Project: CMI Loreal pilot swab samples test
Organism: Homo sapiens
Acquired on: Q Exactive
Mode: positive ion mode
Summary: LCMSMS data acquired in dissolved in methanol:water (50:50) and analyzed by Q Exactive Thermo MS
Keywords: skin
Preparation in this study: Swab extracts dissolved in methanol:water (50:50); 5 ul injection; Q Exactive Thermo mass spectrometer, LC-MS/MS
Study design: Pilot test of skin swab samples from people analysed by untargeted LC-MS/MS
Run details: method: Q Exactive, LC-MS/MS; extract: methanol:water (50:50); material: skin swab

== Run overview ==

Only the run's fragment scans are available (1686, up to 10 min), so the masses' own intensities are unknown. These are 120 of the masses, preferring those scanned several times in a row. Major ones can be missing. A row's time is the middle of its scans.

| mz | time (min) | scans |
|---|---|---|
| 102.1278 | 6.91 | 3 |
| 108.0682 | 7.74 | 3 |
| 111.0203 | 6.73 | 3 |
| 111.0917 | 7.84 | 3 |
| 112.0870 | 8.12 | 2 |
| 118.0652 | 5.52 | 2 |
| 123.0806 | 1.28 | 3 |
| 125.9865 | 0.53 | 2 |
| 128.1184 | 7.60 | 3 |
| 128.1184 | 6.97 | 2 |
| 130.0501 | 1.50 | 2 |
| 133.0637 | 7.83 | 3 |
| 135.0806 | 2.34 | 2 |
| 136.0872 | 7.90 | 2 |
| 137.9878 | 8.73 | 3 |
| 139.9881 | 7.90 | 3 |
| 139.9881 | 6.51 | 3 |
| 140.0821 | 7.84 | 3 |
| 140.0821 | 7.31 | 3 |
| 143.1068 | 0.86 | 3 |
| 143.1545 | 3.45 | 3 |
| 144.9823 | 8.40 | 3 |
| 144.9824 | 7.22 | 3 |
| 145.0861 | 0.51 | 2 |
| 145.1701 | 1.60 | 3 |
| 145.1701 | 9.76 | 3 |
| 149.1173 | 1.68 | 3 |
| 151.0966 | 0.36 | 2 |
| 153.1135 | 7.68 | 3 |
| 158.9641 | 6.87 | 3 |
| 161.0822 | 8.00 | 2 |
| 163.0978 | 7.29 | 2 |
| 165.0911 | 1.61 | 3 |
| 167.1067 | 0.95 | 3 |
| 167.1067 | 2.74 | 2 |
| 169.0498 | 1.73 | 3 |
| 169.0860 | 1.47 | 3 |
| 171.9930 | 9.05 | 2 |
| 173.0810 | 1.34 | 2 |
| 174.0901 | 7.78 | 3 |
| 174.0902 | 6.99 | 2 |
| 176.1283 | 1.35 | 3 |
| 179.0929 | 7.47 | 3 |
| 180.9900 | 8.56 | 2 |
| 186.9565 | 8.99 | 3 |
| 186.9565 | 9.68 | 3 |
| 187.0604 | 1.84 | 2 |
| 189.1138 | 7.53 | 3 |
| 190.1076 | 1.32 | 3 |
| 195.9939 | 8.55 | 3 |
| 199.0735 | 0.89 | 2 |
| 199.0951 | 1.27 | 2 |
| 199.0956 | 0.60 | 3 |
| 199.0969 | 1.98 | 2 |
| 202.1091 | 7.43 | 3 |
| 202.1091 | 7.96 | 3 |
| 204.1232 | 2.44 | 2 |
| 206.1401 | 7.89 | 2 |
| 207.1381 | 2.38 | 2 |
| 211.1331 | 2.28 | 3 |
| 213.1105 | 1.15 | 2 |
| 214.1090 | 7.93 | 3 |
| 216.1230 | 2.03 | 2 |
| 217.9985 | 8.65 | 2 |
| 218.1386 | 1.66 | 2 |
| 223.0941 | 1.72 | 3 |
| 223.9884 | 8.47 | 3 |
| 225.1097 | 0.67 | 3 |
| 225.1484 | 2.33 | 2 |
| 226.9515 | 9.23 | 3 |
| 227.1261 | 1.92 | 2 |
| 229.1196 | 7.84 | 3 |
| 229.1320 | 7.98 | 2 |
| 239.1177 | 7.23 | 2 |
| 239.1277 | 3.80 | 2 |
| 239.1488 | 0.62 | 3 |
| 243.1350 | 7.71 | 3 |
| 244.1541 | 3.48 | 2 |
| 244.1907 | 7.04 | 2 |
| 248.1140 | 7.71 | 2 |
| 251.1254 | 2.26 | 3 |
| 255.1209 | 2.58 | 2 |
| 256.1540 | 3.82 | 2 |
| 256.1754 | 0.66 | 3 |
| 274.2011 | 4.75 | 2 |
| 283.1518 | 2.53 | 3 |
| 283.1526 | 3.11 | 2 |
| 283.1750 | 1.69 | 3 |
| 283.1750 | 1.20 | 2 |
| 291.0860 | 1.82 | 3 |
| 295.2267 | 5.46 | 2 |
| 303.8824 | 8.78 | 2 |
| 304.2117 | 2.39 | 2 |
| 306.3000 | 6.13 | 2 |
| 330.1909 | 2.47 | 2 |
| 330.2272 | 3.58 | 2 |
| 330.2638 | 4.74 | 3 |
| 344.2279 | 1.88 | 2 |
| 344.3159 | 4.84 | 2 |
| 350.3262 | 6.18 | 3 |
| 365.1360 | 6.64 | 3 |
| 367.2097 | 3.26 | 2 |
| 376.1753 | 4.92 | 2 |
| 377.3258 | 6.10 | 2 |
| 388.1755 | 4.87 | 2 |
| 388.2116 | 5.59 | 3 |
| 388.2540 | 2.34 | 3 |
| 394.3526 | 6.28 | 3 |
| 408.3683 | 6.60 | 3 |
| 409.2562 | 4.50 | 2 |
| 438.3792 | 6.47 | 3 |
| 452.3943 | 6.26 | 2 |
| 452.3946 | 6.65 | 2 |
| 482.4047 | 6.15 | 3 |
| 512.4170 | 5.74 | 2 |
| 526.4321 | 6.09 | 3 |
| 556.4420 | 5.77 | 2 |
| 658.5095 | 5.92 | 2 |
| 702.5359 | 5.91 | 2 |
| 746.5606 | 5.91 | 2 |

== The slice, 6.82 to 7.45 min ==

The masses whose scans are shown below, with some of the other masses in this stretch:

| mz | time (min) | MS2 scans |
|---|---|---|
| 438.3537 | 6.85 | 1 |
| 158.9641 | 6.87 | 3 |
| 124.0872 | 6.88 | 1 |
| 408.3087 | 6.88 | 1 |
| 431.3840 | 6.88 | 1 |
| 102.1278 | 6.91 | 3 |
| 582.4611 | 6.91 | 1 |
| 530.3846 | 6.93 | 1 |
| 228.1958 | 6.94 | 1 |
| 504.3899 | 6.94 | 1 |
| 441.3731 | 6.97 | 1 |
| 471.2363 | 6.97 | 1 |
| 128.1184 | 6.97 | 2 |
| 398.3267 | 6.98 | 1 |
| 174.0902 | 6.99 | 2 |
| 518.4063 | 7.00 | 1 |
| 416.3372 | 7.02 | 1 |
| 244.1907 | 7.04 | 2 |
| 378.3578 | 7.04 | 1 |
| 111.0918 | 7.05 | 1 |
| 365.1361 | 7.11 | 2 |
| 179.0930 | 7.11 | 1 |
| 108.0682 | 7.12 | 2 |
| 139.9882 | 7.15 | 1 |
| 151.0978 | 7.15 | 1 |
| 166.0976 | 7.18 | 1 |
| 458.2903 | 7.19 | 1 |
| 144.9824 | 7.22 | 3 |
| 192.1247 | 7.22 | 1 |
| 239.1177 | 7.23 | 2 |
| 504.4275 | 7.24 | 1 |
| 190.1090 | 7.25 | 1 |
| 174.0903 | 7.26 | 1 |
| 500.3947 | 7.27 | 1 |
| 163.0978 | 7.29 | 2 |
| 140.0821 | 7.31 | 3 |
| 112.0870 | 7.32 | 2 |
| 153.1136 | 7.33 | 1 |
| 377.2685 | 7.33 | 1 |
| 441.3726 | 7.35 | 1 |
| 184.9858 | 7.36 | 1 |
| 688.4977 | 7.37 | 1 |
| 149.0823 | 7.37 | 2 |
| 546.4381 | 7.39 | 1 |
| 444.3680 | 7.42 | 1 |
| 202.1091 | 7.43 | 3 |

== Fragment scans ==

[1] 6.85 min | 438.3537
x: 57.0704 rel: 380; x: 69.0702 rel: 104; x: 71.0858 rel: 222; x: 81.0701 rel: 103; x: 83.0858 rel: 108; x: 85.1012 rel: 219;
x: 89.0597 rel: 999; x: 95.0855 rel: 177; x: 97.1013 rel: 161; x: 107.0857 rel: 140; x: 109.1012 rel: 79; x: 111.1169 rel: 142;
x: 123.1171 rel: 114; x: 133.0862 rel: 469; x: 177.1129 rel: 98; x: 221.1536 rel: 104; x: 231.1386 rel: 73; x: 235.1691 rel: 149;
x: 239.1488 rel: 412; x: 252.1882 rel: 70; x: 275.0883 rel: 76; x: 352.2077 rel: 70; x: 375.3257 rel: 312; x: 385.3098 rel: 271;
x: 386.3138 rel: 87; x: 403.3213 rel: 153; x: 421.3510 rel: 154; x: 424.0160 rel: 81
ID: Low-mass fragments fit 133.0862 C6H13O3+, 123.1171 C9H15+, 111.1169 C8H15+, 109.1012 C8H13+, 107.0857 C8H11+, 97.1013 C7H13+, 95.0855 C7H11+, 89.0597 C4H9O2+, 85.1012 C6H13+, 83.0858 C6H11+, 81.0701 C6H9+, 71.0858 C5H11+, 69.0702 C5H9+, 57.0704 C4H9+. Often a marker: 133.0862 (polyethylene glycol unit), 89.0597 (polyethylene glycol unit); isomers are possible.

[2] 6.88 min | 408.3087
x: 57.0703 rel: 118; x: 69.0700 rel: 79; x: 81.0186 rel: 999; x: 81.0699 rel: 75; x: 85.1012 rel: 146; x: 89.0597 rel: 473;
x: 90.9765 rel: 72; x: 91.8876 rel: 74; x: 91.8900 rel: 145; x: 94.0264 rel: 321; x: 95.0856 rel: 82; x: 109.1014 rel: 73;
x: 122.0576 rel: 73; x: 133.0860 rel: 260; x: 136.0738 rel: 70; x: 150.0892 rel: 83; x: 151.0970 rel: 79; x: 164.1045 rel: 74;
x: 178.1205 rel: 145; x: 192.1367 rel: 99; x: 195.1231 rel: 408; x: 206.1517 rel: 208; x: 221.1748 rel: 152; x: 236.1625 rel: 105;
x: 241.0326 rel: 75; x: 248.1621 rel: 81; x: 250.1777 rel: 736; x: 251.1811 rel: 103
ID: Tentative composition C22H43NNaO4+.
Peaks:
57.0703 = C4H9+
69.0700 = C5H9+
81.0699 = C6H9+
85.1012 = C6H13+
94.0264 = C3H5NNaO+
95.0856 = C7H11+
109.1014 = C8H13+
122.0576 = C5H9NNaO+
136.0738 = C6H11NNaO+
150.0892 = C7H13NNaO+
151.0970 = C6H15O4+
164.1045 = C8H15NNaO+
178.1205 = C9H17NNaO+
192.1367 = C10H19NNaO+
206.1517 = C11H21NNaO+
221.1748 = C11H25O4+
236.1625 = C12H23NNaO2+
248.1621 = C13H23NNaO2+
250.1777 = C13H25NNaO2+

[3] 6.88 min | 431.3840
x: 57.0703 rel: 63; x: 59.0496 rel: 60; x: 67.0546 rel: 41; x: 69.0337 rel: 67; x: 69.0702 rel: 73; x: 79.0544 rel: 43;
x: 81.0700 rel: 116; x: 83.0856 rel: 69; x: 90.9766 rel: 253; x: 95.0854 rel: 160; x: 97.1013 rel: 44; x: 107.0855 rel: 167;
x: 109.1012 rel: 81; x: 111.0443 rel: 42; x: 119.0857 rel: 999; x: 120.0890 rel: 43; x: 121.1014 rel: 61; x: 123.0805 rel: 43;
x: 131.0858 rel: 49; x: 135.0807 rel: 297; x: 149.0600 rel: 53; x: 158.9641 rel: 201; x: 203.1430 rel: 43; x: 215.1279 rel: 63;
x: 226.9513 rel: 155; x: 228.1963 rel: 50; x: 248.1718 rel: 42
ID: Candidate ion formulas, none certain: C24H51N2O4+ 0.50. Low-mass fragments fit 135.0807 C9H11O+, 121.1014 C9H13+, 119.0857 C9H11+, 109.1012 C8H13+, 107.0855 C8H11+, 95.0854 C7H11+, 83.0856 C6H11+, 81.0700 C6H9+, 69.0702 C5H9+, 69.0337 C4H5O+, 59.0496 C3H7O+, 57.0703 C4H9+.

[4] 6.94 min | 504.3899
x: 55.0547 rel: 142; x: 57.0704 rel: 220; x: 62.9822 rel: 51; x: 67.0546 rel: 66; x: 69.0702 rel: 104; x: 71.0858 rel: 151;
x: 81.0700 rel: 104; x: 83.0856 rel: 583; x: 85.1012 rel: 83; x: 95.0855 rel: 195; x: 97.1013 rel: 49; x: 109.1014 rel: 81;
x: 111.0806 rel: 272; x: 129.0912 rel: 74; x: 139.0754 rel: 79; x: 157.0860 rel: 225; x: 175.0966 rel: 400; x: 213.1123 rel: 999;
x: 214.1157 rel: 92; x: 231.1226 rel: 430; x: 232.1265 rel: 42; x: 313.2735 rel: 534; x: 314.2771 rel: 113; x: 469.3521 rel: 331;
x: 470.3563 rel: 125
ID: C27H54NO7+; most likely C27H50O7 as [M+NH4]+. No structure assigned. Class: Glycerolipids.
Peaks:
55.0547 = C4H7+
57.0704 = C4H9+
67.0546 = C5H7+
69.0702 = C5H9+
71.0858 = C5H11+
81.0700 = C6H9+
83.0856 = C6H11+
85.1012 = C6H13+
95.0855 = C7H11+
97.1013 = C7H13+
109.1014 = C8H13+
111.0806 = C7H11O+
129.0912 = C7H13O2+
139.0754 = C8H11O2+
157.0860 = C8H13O3+
175.0966 = C8H15O4+
213.1123 = C11H17O4+
231.1226 = C11H19O5+
313.2735 = C19H37O3+
469.3521 = C27H49O6+

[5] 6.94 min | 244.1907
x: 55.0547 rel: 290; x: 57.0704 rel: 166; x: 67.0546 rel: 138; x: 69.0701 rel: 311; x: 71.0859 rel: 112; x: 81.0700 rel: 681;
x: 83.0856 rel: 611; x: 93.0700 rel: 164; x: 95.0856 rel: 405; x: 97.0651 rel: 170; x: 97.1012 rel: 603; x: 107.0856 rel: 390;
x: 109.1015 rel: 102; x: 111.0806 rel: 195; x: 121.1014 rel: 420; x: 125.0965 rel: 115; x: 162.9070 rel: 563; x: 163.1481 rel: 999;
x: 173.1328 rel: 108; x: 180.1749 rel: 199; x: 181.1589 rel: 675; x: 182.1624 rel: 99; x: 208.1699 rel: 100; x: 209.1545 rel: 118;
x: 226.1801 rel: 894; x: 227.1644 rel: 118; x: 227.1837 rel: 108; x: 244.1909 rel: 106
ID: Level 3: related to the [M+H]+ ion of Brassylic acid, O=C(O)CCCCCCCCCCCC(=O)O, with +HN -O (-0.9840 Da). Ion C13H26NO3+, neutral C13H25NO3. Likely change: O replaced by NH (such as acid to amide). The scaffold is a hypothesis.
Peaks:
55.0547 = C4H7+
57.0704 = C4H9+
67.0546 = C5H7+
69.0701 = C5H9+
71.0859 = C5H11+
81.0700 = C6H9+
83.0856 = C6H11+
93.0700 = C7H9+
95.0856 = C7H11+
97.0651 = C6H9O+
97.1012 = C7H13+
107.0856 = C8H11+
109.1015 = C8H13+
111.0806 = C7H11O+
121.1014 = C9H13+
125.0965 = C8H13O+
163.1481 = C12H19+
173.1328 = C13H17+
180.1749 = C12H22N+
181.1589 = C12H21O+
208.1699 = C13H22NO+
209.1545 = C13H21O2+
226.1801 = C13H24NO2+
227.1644 = C13H23O3+
244.1909 = precursor

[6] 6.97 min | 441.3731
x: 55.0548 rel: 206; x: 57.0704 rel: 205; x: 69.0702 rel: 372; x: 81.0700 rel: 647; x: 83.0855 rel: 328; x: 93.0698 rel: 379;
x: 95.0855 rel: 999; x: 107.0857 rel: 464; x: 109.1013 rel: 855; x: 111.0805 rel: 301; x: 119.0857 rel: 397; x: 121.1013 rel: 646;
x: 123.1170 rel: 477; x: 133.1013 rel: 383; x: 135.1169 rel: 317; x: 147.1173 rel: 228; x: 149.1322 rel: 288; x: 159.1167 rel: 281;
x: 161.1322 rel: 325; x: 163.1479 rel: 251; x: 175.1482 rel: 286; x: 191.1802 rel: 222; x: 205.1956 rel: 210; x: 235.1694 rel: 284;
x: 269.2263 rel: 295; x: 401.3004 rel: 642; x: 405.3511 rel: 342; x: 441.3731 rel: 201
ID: The ion is C30H49O2+. Class: Prenol lipids.
Peaks:
55.0548 = C4H7+
57.0704 = C4H9+
69.0702 = C5H9+
81.0700 = C6H9+
83.0855 = C6H11+
93.0698 = C7H9+
95.0855 = C7H11+
107.0857 = C8H11+
109.1013 = C8H13+
111.0805 = C7H11O+
119.0857 = C9H11+
121.1013 = C9H13+
123.1170 = C9H15+
133.1013 = C10H13+
135.1169 = C10H15+
147.1173 = C11H15+
149.1322 = C11H17+
159.1167 = C12H15+
161.1322 = C12H17+
163.1479 = C12H19+
175.1482 = C13H19+
191.1802 = C14H23+
205.1956 = C15H25+
235.1694 = C15H23O2+
269.2263 = C20H29+
405.3511 = C30H45+
441.3731 = precursor

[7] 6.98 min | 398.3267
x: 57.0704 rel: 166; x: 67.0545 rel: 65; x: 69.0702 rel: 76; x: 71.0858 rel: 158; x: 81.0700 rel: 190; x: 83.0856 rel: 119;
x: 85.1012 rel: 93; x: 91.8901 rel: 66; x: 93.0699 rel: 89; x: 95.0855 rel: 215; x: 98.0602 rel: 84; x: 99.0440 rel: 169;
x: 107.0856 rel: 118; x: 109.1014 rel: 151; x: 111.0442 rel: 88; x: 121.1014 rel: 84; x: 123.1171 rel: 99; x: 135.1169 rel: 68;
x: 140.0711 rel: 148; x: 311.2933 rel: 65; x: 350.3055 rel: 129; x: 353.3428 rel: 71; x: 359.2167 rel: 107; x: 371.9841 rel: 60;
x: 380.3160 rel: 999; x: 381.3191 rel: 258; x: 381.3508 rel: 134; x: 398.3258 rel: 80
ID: The ion is C23H44NO4+.
Peaks:
57.0704 = C4H9+
67.0545 = C5H7+
69.0702 = C5H9+
71.0858 = C5H11+
81.0700 = C6H9+
83.0856 = C6H11+
85.1012 = C6H13+
93.0699 = C7H9+
95.0855 = C7H11+
98.0602 = C5H8NO+
99.0440 = C5H7O2+
107.0856 = C8H11+
109.1014 = C8H13+
111.0442 = C6H7O2+
121.1014 = C9H13+
123.1171 = C9H15+
135.1169 = C10H15+
140.0711 = C7H10NO2+
350.3055 = C22H40NO2+
380.3160 = C23H42NO3+
398.3258 = precursor

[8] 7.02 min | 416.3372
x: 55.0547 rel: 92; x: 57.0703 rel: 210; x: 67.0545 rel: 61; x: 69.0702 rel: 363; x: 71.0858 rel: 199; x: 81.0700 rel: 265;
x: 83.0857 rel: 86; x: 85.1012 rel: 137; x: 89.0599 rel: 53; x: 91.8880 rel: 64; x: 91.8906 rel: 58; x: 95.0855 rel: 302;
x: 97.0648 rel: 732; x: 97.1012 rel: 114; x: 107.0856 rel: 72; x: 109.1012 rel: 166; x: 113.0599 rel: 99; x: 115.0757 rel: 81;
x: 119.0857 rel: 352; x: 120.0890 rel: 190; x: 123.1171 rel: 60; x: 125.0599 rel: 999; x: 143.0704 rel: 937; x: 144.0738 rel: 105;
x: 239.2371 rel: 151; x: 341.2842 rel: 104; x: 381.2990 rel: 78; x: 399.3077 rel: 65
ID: The ion is C23H46NO5+. Class: Fatty Acyls.
Peaks:
55.0547 = C4H7+
57.0703 = C4H9+
67.0545 = C5H7+
69.0702 = C5H9+
71.0858 = C5H11+
81.0700 = C6H9+
83.0857 = C6H11+
85.1012 = C6H13+
95.0855 = C7H11+
97.0648 = C6H9O+
97.1012 = C7H13+
107.0856 = C8H11+
109.1012 = C8H13+
113.0599 = C6H9O2+
115.0757 = C6H11O2+
119.0857 = C9H11+
123.1171 = C9H15+
125.0599 = C7H9O2+
143.0704 = C7H11O3+
239.2371 = C16H31O+

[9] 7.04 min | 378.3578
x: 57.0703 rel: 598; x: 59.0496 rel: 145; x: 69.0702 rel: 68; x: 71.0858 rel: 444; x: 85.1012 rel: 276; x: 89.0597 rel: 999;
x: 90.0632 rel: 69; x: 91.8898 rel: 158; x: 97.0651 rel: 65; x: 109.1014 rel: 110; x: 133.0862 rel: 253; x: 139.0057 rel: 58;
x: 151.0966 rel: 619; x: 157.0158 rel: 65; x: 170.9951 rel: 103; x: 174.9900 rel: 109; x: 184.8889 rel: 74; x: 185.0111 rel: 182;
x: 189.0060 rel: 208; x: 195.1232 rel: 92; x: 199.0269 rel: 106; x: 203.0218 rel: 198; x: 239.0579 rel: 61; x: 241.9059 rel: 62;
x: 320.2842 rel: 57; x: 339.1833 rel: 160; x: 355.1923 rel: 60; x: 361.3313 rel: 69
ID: C21H48NO4+; most likely C21H44O4 as [M+NH4]+. No structure assigned. Class: Organooxygen compounds.
Peaks:
57.0703 = C4H9+
59.0496 = C3H7O+
69.0702 = C5H9+
71.0858 = C5H11+
85.1012 = C6H13+
97.0651 = C6H9O+
109.1014 = C8H13+
151.0966 = C6H15O4+
361.3313 = C21H45O4+

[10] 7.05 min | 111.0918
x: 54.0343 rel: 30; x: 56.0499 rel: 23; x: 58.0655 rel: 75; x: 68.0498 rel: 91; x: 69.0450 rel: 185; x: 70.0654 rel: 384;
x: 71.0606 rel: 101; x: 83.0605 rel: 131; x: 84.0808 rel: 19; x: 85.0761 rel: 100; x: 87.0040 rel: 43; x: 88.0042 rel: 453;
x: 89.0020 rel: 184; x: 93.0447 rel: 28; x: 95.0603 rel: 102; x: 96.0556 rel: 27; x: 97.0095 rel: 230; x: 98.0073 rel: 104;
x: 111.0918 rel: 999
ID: The ion is C6H11N2+.
Peaks:
54.0343 = C3H4N+
56.0499 = C3H6N+
58.0655 = C3H8N+
68.0498 = C4H6N+
69.0450 = C3H5N2+
70.0654 = C4H8N+
71.0606 = C3H7N2+
83.0605 = C4H7N2+
84.0808 = C5H10N+
85.0761 = C4H9N2+
95.0603 = C5H7N2+
111.0918 = precursor

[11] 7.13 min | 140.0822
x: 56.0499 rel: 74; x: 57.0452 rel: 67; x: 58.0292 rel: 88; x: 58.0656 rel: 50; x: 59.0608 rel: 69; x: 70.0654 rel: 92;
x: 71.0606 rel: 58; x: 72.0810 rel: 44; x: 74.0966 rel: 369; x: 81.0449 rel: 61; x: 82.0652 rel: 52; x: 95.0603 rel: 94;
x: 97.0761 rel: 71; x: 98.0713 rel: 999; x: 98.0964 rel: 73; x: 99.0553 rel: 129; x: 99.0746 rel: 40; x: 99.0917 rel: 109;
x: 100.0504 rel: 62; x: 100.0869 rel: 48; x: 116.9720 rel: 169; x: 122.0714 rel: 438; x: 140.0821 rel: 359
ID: C6H10N3O+; most likely C6H9N3O as [M+H]+. No structure assigned.
Peaks:
56.0499 = C3H6N+
57.0452 = C2H5N2+
58.0292 = C2H4NO+
58.0656 = C3H8N+
59.0608 = C2H7N2+
70.0654 = C4H8N+
71.0606 = C3H7N2+
72.0810 = C4H10N+
81.0449 = C4H5N2+
82.0652 = C5H8N+
95.0603 = C5H7N2+
97.0761 = C5H9N2+
98.0713 = C4H8N3+
99.0553 = C4H7N2O+
100.0504 = C3H6N3O+
122.0714 = C6H8N3+
140.0821 = precursor

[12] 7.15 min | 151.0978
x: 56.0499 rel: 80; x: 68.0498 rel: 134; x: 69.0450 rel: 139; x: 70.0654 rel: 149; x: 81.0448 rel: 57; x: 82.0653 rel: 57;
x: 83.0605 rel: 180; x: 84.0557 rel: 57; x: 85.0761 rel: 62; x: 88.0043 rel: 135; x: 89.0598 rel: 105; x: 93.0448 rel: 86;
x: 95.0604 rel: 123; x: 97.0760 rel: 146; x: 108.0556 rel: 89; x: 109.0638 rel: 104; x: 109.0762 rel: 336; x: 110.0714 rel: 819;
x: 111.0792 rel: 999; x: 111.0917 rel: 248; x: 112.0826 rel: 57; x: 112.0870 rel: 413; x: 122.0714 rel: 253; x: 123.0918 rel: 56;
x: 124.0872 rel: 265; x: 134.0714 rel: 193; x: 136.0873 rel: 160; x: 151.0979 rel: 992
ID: The ion is C7H11N4+.
Peaks:
56.0499 = C3H6N+
68.0498 = C4H6N+
69.0450 = C3H5N2+
70.0654 = C4H8N+
81.0448 = C4H5N2+
82.0653 = C5H8N+
83.0605 = C4H7N2+
84.0557 = C3H6N3+
85.0761 = C4H9N2+
93.0448 = C5H5N2+
95.0604 = C5H7N2+
97.0760 = C5H9N2+
108.0556 = C5H6N3+
109.0638 = C5H7N3+•
109.0762 = C6H9N2+
110.0714 = C5H8N3+
111.0917 = C6H11N2+
112.0870 = C5H10N3+
122.0714 = C6H8N3+
124.0872 = C6H10N3+
134.0714 = C7H8N3+
151.0979 = precursor

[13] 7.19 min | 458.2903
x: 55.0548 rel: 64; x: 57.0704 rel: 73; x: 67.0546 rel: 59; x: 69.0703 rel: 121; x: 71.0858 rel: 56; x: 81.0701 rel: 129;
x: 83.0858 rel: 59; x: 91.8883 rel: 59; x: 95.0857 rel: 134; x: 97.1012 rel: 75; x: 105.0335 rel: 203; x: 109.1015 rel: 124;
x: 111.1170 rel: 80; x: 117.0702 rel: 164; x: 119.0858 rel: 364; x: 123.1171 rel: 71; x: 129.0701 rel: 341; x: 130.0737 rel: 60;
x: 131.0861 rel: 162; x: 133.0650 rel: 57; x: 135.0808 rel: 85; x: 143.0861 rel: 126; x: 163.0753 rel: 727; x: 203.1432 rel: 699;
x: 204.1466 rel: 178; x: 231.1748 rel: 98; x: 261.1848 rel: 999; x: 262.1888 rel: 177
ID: Tentative composition C27H40NO5+.
Peaks:
55.0548 = C4H7+
57.0704 = C4H9+
67.0546 = C5H7+
69.0703 = C5H9+
71.0858 = C5H11+
81.0701 = C6H9+
83.0858 = C6H11+
95.0857 = C7H11+
97.1012 = C7H13+
105.0335 = C7H5O+
109.1015 = C8H13+
111.1170 = C8H15+
117.0702 = C9H9+
119.0858 = C9H11+
123.1171 = C9H15+
129.0701 = C10H9+
131.0861 = C10H11+
133.0650 = C9H9O+
135.0808 = C9H11O+
143.0861 = C11H11+
163.0753 = C10H11O2+
203.1432 = C14H19O+
231.1748 = C16H23O+
261.1848 = C17H25O2+

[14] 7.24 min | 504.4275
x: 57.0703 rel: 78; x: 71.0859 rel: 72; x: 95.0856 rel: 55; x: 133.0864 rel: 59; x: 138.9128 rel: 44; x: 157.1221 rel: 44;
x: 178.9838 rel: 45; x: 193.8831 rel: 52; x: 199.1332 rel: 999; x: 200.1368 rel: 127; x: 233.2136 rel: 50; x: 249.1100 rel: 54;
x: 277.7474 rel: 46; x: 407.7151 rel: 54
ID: Low-mass fragments fit 133.0864 C6H13O3+, 95.0856 C7H11+, 71.0859 C5H11+, 57.0703 C4H9+.

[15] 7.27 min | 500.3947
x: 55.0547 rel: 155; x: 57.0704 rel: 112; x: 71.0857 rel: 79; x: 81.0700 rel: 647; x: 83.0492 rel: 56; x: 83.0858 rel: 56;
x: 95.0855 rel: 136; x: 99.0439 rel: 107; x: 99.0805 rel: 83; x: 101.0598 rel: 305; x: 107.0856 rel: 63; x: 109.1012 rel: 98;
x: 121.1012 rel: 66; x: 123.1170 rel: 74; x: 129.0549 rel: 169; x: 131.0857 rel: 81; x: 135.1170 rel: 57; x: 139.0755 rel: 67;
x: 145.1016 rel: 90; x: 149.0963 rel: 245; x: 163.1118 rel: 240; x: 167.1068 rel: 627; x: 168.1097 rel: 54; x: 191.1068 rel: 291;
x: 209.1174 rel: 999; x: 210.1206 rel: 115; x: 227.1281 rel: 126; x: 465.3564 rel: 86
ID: C28H54NO6+; most likely C28H50O6 as [M+NH4]+. No structure assigned.
Peaks:
55.0547 = C4H7+
57.0704 = C4H9+
71.0857 = C5H11+
81.0700 = C6H9+
83.0492 = C5H7O+
83.0858 = C6H11+
95.0855 = C7H11+
99.0439 = C5H7O2+
99.0805 = C6H11O+
101.0598 = C5H9O2+
107.0856 = C8H11+
109.1012 = C8H13+
121.1012 = C9H13+
123.1170 = C9H15+
129.0549 = C6H9O3+
131.0857 = C10H11+
135.1170 = C10H15+
139.0755 = C8H11O2+
145.1016 = C11H13+
149.0963 = C10H13O+
163.1118 = C11H15O+
167.1068 = C10H15O2+
191.1068 = C12H15O2+
209.1174 = C12H17O3+
227.1281 = C12H19O4+
465.3564 = C28H49O5+

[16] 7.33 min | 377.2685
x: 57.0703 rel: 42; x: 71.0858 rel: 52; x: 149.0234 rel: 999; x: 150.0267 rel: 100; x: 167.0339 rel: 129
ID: C23H37O4+; most likely C23H36O4 as [M+H]+. No structure assigned. Class: Benzene and substituted derivatives.
Peaks:
57.0703 = C4H9+
71.0858 = C5H11+
149.0234 = C8H5O3+
167.0339 = C8H7O4+

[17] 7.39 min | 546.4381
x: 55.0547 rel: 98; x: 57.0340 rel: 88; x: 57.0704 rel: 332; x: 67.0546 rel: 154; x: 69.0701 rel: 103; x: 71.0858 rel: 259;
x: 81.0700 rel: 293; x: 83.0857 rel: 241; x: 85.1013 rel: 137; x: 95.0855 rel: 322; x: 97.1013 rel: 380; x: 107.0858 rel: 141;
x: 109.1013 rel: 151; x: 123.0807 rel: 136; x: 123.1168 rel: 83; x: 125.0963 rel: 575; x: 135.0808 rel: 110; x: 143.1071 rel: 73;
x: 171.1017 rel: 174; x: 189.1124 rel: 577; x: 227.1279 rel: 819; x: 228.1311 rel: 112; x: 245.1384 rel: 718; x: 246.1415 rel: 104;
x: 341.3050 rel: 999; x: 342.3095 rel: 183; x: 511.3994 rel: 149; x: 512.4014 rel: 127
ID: C30H60NO7+; most likely C30H56O7 as [M+NH4]+. No structure assigned. Class: Glycerolipids.
Peaks:
55.0547 = C4H7+
57.0340 = C3H5O+
57.0704 = C4H9+
67.0546 = C5H7+
69.0701 = C5H9+
71.0858 = C5H11+
81.0700 = C6H9+
83.0857 = C6H11+
85.1013 = C6H13+
95.0855 = C7H11+
97.1013 = C7H13+
107.0858 = C8H11+
109.1013 = C8H13+
123.0807 = C8H11O+
123.1168 = C9H15+
125.0963 = C8H13O+
135.0808 = C9H11O+
143.1071 = C8H15O2+
171.1017 = C9H15O3+
189.1124 = C9H17O4+
227.1279 = C12H19O4+
245.1384 = C12H21O5+
341.3050 = C21H41O3+
511.3994 = C30H55O6+

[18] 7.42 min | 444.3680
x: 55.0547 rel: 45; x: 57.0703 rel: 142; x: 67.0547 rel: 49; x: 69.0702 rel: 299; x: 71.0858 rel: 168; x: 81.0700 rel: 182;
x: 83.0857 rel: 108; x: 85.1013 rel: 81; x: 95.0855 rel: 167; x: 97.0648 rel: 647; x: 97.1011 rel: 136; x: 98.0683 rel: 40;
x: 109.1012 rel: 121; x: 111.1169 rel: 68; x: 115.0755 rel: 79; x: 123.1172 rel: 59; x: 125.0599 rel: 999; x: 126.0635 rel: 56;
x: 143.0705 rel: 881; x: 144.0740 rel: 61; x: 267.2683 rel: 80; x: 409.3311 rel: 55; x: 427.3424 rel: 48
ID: C25H50NO5+; most likely C25H46O5 as [M+NH4]+. No structure assigned. Class: Fatty Acyls.
Peaks:
55.0547 = C4H7+
57.0703 = C4H9+
67.0547 = C5H7+
69.0702 = C5H9+
71.0858 = C5H11+
81.0700 = C6H9+
83.0857 = C6H11+
85.1013 = C6H13+
95.0855 = C7H11+
97.0648 = C6H9O+
97.1011 = C7H13+
109.1012 = C8H13+
111.1169 = C8H15+
115.0755 = C6H11O2+
123.1172 = C9H15+
125.0599 = C7H9O2+
143.0705 = C7H11O3+
267.2683 = C18H35O+
409.3311 = C25H45O4+
427.3424 = C25H47O5+

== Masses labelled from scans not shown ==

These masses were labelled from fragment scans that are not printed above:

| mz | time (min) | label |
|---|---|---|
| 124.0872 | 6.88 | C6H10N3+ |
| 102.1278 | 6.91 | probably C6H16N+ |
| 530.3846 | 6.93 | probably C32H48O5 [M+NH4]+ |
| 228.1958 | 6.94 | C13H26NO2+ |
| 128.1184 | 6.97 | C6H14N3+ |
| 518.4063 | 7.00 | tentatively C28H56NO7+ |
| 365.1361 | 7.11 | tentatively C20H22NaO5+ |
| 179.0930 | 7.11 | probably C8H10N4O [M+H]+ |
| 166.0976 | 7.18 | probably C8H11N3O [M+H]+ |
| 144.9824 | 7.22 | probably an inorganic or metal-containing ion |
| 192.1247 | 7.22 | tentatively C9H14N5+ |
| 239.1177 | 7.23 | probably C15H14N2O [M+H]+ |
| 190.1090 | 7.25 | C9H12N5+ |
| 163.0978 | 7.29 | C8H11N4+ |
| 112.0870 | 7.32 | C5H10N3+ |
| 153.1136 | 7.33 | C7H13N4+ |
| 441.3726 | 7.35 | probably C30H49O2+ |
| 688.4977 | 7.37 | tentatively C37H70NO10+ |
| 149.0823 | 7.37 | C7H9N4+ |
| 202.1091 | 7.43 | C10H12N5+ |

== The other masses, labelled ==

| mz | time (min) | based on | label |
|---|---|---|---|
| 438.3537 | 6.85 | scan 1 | no label |
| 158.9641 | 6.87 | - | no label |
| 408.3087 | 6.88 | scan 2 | tentatively C22H43NNaO4+ |
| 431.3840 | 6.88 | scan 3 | no label |
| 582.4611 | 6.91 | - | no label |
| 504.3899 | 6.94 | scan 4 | probably C27H50O7 [M+NH4]+ |
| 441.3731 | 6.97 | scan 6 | C30H49O2+ |
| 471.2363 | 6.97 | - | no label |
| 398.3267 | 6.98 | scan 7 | C23H44NO4+ |
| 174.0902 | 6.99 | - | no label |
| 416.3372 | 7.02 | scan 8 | C23H46NO5+ |
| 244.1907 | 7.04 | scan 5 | probably C13H25NO3 [M+H]+ |
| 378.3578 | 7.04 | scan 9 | probably C21H44O4 [M+NH4]+ |
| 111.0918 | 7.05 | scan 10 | C6H11N2+ |
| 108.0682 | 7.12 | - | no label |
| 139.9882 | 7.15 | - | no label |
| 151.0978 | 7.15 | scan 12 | C7H11N4+ |
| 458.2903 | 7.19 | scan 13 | tentatively C27H40NO5+ |
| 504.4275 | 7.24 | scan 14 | no label |
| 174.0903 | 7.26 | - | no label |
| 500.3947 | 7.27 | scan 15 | probably C28H50O6 [M+NH4]+ |
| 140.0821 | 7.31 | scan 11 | probably C6H9N3O [M+H]+ |
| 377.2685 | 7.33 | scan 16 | probably C23H36O4 [M+H]+ |
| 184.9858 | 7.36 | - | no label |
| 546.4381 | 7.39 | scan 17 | probably C30H56O7 [M+NH4]+ |
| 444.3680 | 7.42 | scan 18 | probably C25H46O5 [M+NH4]+ |